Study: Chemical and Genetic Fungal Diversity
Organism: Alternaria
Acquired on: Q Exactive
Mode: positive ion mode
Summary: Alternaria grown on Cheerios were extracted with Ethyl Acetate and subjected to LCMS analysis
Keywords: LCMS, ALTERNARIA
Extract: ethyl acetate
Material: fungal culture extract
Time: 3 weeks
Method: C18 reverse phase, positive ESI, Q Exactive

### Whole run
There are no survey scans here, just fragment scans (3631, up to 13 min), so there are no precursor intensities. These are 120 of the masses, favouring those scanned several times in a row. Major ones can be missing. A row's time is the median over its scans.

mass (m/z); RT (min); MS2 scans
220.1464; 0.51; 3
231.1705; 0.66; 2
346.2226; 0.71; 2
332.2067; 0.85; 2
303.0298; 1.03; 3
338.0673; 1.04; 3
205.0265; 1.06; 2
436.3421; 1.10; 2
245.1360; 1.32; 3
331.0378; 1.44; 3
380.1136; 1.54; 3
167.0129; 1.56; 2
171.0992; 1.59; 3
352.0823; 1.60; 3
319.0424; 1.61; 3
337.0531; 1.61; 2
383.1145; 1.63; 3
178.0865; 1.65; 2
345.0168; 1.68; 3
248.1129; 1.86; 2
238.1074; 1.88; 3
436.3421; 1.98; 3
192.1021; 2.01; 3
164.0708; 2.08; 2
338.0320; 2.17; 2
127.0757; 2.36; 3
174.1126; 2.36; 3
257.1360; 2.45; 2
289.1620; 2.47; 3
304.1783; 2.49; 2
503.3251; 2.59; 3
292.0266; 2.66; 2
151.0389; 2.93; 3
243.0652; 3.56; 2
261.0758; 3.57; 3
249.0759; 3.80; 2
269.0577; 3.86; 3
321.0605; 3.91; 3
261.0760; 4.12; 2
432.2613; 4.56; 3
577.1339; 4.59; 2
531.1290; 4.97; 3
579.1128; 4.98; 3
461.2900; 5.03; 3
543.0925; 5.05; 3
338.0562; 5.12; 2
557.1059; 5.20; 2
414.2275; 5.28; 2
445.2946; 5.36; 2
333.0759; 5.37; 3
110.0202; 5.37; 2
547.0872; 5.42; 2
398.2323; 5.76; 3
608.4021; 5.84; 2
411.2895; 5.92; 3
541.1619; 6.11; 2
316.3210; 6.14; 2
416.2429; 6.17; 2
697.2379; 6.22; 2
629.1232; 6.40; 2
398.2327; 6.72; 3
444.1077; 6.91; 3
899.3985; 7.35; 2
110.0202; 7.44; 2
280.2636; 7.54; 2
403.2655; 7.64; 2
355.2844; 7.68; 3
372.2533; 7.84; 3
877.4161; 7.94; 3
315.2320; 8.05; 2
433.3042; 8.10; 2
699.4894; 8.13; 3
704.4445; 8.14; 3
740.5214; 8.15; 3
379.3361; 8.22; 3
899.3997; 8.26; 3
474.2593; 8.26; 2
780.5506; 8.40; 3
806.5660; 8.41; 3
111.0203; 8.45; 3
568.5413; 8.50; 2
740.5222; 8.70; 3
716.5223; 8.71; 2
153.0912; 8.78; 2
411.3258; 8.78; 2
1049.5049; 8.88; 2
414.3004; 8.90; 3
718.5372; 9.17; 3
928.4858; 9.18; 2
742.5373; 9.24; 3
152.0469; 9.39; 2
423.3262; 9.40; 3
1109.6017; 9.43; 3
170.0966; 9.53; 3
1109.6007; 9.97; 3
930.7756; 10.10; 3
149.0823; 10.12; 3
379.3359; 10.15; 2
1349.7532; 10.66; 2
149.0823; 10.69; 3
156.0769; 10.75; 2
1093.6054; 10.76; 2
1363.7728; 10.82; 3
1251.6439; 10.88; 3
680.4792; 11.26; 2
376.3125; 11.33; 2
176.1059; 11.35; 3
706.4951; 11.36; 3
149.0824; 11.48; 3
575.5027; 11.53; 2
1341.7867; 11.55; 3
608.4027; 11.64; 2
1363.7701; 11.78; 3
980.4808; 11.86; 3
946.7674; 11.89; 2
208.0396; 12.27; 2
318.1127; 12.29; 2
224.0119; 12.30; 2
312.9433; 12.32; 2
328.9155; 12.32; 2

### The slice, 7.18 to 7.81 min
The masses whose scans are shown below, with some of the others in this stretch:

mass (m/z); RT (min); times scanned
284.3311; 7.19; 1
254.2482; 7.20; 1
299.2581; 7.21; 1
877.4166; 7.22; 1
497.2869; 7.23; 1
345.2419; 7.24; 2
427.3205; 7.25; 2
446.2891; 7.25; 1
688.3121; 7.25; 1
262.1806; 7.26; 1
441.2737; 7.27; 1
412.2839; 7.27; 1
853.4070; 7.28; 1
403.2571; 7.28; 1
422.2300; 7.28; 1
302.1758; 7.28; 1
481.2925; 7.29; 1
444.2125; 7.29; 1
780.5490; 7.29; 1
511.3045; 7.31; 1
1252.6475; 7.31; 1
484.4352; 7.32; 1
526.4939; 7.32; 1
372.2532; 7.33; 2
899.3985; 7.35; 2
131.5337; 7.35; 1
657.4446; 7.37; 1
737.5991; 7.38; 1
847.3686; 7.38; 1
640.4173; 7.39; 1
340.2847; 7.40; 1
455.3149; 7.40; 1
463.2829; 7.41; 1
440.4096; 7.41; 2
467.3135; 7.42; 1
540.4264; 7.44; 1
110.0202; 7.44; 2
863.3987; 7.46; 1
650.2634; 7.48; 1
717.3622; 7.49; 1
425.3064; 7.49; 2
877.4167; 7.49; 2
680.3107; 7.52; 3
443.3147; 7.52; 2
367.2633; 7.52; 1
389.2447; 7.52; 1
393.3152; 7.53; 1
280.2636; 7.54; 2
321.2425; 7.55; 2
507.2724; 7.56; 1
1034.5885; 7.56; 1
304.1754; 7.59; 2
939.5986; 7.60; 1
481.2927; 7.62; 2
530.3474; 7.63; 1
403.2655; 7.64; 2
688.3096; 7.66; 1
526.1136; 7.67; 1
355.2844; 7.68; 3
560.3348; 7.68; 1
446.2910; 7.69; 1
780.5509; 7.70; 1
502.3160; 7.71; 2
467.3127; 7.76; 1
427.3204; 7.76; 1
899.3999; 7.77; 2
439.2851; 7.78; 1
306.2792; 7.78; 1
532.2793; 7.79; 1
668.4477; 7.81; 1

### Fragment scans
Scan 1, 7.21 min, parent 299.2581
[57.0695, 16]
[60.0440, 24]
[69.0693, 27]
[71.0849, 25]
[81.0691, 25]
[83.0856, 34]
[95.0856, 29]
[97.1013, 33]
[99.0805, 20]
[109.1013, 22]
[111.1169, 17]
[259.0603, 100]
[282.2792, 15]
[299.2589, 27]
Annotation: The ion is C18H35O3+.
Fragment ions: 299.2589: C18H35O3+ precursor; 111.1169: C8H15+; 109.1013: C8H13+; 99.0805: C6H11O+; 97.1013: C7H13+; 95.0856: C7H11+; 83.0856: C6H11+; 81.0691: C6H9+; 71.0849: C5H11+; 69.0693: C5H9+; 57.0695: C4H9+

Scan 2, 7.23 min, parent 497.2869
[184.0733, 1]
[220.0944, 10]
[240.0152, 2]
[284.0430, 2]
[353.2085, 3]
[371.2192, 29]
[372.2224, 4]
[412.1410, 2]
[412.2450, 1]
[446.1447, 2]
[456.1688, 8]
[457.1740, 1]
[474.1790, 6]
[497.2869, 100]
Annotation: Ion C28H42NaO6+, likely [M+Na]+ of C28H42O6; structure open.
Fragment ions: 497.2869: C28H42NaO6+ precursor; 371.2192: C21H32NaO4+; 353.2085: C21H30NaO3+

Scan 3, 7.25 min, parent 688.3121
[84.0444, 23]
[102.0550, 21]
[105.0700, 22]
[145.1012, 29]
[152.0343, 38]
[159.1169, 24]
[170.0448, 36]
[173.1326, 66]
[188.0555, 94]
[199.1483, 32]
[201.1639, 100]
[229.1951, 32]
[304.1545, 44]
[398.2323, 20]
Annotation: Ranked ion formulas (unconfirmed): C39H46NO10+, score 0.53. If C39H46NO10+: fragments: 398.2323 C24H32NO4+, 304.1545 C17H22NO4+, 229.1951 C17H25+, 201.1639 C15H21+, 199.1483 C15H19+, 188.0555 C7H10NO5+, 173.1326 C13H17+, 170.0448 C7H8NO4+, 159.1169 C12H15+, 152.0343 C7H6NO3+, 145.1012 C11H13+, 105.0700 C8H9+, 102.0550 C4H8NO2+, 84.0444 C4H6NO+.

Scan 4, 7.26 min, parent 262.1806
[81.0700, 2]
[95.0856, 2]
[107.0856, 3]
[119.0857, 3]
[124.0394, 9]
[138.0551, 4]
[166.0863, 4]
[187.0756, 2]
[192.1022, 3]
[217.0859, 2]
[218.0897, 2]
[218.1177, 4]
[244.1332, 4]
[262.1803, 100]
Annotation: Tentative composition C16H24NO2+.
Fragment ions: 262.1803: C16H24NO2+ precursor; 218.1177: C13H16NO2+ (loss of C3H8); 192.1022: C11H14NO2+ (loss of C5H10); 166.0863: C9H12NO2+ (loss of C7H12); 138.0551: C7H8NO2+; 124.0394: C6H6NO2+; 119.0857: C9H11+; 107.0856: C8H11+; 95.0856: C7H11+; 81.0700: C6H9+

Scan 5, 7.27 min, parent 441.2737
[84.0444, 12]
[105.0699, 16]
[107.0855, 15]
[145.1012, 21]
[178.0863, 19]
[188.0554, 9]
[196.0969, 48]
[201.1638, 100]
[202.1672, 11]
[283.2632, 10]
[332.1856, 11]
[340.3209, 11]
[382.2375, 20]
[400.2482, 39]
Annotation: Tentative composition C26H37N2O4+. This ion alone may not settle the call.
Fragment ions: 400.2482: C24H34NO4+ (loss of C2H3N); 382.2375: C24H32NO3+ (loss of C2H5NO); 332.1856: C19H26NO4+; 201.1638: C15H21+; 196.0969: C10H14NO3+; 178.0863: C10H12NO2+; 145.1012: C11H13+; 107.0855: C8H11+; 105.0699: C8H9+; 84.0444: C4H6NO+

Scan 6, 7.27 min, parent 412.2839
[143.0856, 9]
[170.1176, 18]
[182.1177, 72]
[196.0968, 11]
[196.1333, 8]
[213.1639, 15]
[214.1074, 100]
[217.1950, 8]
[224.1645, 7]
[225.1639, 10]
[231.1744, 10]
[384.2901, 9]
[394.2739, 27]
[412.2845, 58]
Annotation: The ion is C26H38NO3+. Class: Prenol lipids.
Fragment ions: 412.2845: C26H38NO3+ precursor; 394.2739: C26H36NO2+ (loss of H2O); 384.2901: C25H38NO2+ (loss of CO); 231.1744: C16H23O+; 225.1639: C17H21+; 224.1645: C13H22NO2+; 217.1950: C16H25+; 213.1639: C16H21+; 196.1333: C11H18NO2+; 196.0968: C10H14NO3+; 182.1177: C10H16NO2+; 170.1176: C9H16NO2+; 143.0856: C11H11+

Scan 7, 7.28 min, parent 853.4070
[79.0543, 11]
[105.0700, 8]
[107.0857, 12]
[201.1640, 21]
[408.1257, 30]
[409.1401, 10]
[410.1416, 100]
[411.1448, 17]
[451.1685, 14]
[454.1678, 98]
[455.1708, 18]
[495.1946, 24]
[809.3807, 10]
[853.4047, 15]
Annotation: By mass alone: 107.0857 C8H11+, 105.0700 C8H9+, 79.0543 C6H7+.

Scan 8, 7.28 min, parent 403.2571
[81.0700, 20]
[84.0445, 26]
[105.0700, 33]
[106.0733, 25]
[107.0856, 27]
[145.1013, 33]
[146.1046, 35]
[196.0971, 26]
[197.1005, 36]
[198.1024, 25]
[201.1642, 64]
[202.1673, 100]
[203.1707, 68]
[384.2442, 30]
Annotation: By mass alone: 145.1013 C11H13+, 107.0856 C8H11+, 105.0700 C8H9+, 84.0445 C4H6NO+, 81.0700 C6H9+. Commonly read as 84.0445 (glutamate or glutamine fragment), though other structures fit.

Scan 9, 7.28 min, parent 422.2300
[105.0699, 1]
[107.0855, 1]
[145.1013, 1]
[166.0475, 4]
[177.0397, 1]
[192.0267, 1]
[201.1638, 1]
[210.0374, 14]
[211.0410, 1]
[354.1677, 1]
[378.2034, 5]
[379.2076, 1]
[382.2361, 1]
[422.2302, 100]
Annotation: Tentative composition C24H33NNaO4+.

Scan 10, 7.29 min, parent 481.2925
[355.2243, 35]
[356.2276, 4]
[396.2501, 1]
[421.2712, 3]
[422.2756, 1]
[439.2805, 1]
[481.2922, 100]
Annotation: Tentative composition C28H42NaO5+.
Fragment ions: 481.2922: C28H42NaO5+ precursor; 421.2712: C26H38NaO3+ (loss of C2H4O2); 355.2243: C21H32NaO3+

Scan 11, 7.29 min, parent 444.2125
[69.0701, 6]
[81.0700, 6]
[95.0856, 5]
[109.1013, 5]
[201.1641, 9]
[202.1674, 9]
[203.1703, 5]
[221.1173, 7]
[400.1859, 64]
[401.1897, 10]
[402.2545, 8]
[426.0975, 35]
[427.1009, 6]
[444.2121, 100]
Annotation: By mass alone: 109.1013 C8H13+, 95.0856 C7H11+, 81.0700 C6H9+, 69.0701 C5H9+.

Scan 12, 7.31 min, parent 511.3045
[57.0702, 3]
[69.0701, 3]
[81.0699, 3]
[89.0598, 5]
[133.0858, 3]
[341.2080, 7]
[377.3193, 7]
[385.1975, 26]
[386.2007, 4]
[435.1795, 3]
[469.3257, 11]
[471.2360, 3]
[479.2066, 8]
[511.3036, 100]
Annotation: Ion C29H44NaO6+, likely [M+Na]+ of C29H44O6; structure open. This scan alone may not settle the call.
Chance of each structure for C29H44O6 [M+Na]+: CC(C)C1=CC(=O)OC1C(O)C(C)C1CCC2C3CC(=O)C4CC(O)C(O)CC4(C)C3CCC12C (25%); other (75%)
Fragment ions: 511.3036: C29H44NaO6+ precursor; 385.1975: C21H30NaO5+; 341.2080: C20H30NaO3+; 81.0699: C6H9+; 69.0701: C5H9+; 57.0702: C4H9+

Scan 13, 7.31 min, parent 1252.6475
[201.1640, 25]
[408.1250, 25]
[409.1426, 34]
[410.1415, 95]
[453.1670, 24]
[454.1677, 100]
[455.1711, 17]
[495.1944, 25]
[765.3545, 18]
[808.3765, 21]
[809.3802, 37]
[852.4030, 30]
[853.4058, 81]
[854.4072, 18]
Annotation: Unassigned.

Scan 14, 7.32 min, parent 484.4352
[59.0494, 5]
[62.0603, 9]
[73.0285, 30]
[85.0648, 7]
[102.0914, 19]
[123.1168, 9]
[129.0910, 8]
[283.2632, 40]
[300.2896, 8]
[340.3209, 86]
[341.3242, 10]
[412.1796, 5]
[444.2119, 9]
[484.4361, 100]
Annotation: Tentative composition C29H58NO4+.
Fragment ions: 484.4361: C29H58NO4+ precursor; 340.3209: C21H42NO2+; 300.2896: C18H38NO2+; 283.2632: C18H35O2+; 129.0910: C7H13O2+; 123.1168: C9H15+; 102.0914: C5H12NO+; 85.0648: C5H9O+; 73.0285: C3H5O2+; 62.0603: C2H8NO+; 59.0494: C3H7O+

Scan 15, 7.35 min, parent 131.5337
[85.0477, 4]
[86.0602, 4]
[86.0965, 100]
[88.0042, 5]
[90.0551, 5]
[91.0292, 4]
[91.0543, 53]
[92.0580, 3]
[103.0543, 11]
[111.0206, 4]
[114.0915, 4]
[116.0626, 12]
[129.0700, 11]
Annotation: Not annotated.

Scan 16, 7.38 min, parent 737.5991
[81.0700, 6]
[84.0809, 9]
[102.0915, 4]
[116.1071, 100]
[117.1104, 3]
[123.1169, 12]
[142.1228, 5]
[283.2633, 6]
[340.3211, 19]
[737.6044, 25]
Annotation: By mass alone: 123.1169 C9H15+, 116.1071 C6H14NO+, 84.0809 C5H10N+, 81.0700 C6H9+.

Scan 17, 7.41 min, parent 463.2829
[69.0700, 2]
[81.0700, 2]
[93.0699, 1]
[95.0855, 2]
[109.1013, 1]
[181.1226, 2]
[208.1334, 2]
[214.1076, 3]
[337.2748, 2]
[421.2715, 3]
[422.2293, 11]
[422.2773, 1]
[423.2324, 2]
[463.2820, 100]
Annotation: Tentative composition C28H40NaO4+. This ion alone may not settle the call.

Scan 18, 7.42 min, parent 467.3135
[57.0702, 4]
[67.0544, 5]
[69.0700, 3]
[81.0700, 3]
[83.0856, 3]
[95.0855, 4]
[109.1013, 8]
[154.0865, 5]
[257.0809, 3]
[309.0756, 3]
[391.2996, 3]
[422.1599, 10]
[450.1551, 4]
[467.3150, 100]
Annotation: Tentative composition C28H44NaO4+.
Fragment ions: 467.3150: C28H44NaO4+ precursor; 391.2996: C28H39O+; 109.1013: C8H13+; 95.0855: C7H11+; 83.0856: C6H11+; 81.0700: C6H9+; 69.0700: C5H9+; 67.0544: C5H7+; 57.0702: C4H9+

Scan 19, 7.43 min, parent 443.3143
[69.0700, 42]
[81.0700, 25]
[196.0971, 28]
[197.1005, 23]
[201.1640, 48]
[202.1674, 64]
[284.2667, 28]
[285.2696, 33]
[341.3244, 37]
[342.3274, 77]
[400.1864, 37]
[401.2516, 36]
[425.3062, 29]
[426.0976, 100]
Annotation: Tentative composition C28H43O4+. This scan alone may not settle the call.

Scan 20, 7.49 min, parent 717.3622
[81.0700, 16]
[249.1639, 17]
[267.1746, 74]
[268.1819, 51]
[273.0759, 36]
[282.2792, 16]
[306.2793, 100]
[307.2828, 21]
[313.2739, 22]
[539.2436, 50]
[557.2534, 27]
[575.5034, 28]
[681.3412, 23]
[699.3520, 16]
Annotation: Precursor loses H2O to 699.3520, 2 H2O to 681.3412. By mass alone: 81.0700 C6H9+. Ranked ion formulas (unconfirmed): C34H57N2O12S+, score 0.13.

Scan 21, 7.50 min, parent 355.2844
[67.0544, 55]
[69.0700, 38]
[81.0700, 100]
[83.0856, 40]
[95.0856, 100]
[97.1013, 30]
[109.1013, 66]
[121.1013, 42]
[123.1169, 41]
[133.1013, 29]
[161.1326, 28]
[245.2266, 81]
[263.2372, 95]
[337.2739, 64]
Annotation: Ion C21H39O4+, likely [M+H]+ of C21H38O4; structure open.
Fragment ions: 337.2739: C21H37O3+ (loss of H2O); 263.2372: C18H31O+ (loss of C3H8O3); 245.2266: C18H29+; 161.1326: C12H17+; 133.1013: C10H13+; 123.1169: C9H15+; 121.1013: C9H13+; 109.1013: C8H13+; 97.1013: C7H13+; 95.0856: C7H11+; 83.0856: C6H11+; 81.0700: C6H9+; 69.0700: C5H9+; 67.0544: C5H7+

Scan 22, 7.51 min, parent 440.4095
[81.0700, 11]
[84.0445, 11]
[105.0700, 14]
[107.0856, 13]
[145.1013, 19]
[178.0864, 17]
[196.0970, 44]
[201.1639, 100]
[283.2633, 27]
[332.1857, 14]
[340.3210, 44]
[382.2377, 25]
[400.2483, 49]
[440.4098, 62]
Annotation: Tentative composition C27H54NO3+.
Chance of each structure for C27H53NO3 [M+H]+: CCCCCCCCCCCCCCCC(=O)OCCN1C(C)(C)CC(O)CC1(C)C (in silico) (14%); other (86%)
Fragment ions: 440.4098: C27H54NO3+ precursor; 340.3210: C21H42NO2+; 283.2633: C18H35O2+; 201.1639: C15H21+; 145.1013: C11H13+; 107.0856: C8H11+; 105.0700: C8H9+; 84.0445: C4H6NO+; 81.0700: C6H9+

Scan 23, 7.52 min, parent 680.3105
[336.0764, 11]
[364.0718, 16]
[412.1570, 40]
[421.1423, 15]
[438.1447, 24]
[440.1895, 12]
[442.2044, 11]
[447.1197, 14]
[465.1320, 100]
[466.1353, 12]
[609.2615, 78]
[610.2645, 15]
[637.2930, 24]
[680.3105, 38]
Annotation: No annotation.

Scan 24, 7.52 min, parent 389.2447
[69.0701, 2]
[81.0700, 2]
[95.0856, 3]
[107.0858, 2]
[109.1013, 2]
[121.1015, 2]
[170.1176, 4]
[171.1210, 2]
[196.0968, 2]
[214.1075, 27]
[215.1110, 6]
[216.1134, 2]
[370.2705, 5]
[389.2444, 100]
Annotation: The ion is C25H34NaO2+. This ion alone may not settle the call.

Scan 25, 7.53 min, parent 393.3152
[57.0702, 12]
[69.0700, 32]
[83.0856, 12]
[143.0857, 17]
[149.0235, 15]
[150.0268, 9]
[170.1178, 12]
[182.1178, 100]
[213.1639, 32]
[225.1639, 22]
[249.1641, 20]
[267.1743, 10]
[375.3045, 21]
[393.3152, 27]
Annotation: The ion is C28H41O+. This scan alone may not settle the call.
Fragment ions: 393.3152: C28H41O+ precursor; 375.3045: C28H39+ (loss of H2O); 267.1743: C19H23O+; 249.1641: C19H21+; 225.1639: C17H21+; 213.1639: C16H21+; 143.0857: C11H11+; 83.0856: C6H11+; 69.0700: C5H9+; 57.0702: C4H9+

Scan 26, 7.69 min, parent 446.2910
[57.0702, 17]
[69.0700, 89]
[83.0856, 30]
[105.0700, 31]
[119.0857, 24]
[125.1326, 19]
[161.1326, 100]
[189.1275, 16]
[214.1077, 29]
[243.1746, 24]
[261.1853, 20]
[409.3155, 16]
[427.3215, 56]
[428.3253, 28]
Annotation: Ion C26H40NO5+, likely [M+H]+ of C26H39NO5; structure open.
Fragment ions: 261.1853: C17H25O2+; 243.1746: C17H23O+; 214.1077: C10H16NO4+; 189.1275: C13H17O+; 161.1326: C12H17+; 125.1326: C9H17+; 119.0857: C9H11+; 105.0700: C8H9+; 83.0856: C6H11+; 69.0700: C5H9+; 57.0702: C4H9+

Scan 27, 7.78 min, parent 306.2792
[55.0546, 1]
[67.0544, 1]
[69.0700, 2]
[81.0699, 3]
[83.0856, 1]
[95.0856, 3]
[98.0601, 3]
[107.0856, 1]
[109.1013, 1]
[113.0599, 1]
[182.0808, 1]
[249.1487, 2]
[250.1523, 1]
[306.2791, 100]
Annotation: The ion is C20H36NO+. May be an in-source fragment.
Fragment ions: 306.2791: C20H36NO+ precursor; 109.1013: C8H13+; 107.0856: C8H11+; 98.0601: C5H8NO+; 95.0856: C7H11+; 83.0856: C6H11+; 81.0699: C6H9+; 69.0700: C5H9+; 67.0544: C5H7+; 55.0546: C4H7+

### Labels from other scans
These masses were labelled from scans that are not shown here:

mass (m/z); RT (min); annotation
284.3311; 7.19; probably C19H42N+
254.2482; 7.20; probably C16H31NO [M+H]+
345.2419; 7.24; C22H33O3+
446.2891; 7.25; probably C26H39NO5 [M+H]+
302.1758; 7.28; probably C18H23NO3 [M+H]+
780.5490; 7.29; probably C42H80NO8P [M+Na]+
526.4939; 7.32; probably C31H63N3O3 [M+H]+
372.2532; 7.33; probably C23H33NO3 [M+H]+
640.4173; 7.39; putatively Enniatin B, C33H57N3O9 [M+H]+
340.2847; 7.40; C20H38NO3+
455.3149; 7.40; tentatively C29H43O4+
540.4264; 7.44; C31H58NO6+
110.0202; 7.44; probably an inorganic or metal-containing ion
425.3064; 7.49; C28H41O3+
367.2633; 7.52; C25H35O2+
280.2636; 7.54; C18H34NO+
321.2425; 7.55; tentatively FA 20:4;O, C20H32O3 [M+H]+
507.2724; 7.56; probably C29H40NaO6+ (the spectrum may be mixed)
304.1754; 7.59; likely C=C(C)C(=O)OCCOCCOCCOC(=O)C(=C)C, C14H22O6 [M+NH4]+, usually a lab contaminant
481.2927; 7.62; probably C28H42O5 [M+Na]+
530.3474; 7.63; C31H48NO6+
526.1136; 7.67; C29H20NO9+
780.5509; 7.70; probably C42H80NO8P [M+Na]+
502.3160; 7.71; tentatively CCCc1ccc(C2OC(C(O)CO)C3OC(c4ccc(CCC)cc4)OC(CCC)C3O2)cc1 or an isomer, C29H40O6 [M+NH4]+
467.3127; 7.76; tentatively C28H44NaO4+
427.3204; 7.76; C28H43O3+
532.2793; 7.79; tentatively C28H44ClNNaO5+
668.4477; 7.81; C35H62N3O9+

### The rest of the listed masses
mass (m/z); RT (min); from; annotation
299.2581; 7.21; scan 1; C18H35O3+
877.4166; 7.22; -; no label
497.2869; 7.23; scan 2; probably C28H42O6 [M+Na]+
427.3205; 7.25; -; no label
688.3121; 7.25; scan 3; no label
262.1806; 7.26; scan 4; tentatively C16H24NO2+
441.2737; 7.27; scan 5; tentatively C26H37N2O4+
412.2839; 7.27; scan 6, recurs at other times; C26H38NO3+ (perhaps background, or a peak's tail)
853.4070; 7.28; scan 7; no label
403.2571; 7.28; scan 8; no label
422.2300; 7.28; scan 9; tentatively C24H33NNaO4+
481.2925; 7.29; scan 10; tentatively C28H42NaO5+
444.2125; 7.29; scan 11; no label
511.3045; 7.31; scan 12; probably C29H44O6 [M+Na]+
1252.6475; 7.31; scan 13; no label
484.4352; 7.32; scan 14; tentatively C29H58NO4+
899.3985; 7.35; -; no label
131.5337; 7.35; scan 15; no label
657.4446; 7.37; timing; probably [M+NH4]+ of the molecule that gives 640.4173 (putatively Enniatin B)
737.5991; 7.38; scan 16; no label
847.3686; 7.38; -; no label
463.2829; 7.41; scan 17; tentatively C28H40NaO4+
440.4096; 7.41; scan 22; tentatively C27H54NO3+
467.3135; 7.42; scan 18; tentatively C28H44NaO4+
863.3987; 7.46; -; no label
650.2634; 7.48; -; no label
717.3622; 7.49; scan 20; no label
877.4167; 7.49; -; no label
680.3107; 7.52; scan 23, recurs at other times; no label (perhaps background, or a peak's tail)
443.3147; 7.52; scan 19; tentatively C28H43O4+
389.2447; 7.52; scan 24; probably C25H34NaO2+
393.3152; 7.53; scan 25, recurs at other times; probably C28H41O+ (perhaps background, or a peak's tail)
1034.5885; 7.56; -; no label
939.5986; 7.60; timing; probably [2M+Na]+ of the molecule that gives 481.2927 (C28H42O5)
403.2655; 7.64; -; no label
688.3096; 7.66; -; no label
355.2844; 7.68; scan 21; probably C21H38O4 [M+H]+
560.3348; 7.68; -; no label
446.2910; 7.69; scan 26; probably C26H39NO5 [M+H]+
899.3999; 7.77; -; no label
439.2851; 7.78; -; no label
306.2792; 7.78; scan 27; C20H36NO+

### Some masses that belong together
- At 7.39 min, 2 masses probably come from one molecule, putatively Enniatin B (C33H57N3O9): 640.4173 [M+H]+ and 657.4446 [M+NH4]+.
- At 7.62 min, 2 masses probably come from one molecule, C28H42O5: 481.2927 [M+Na]+ and 939.5986 [2M+Na]+.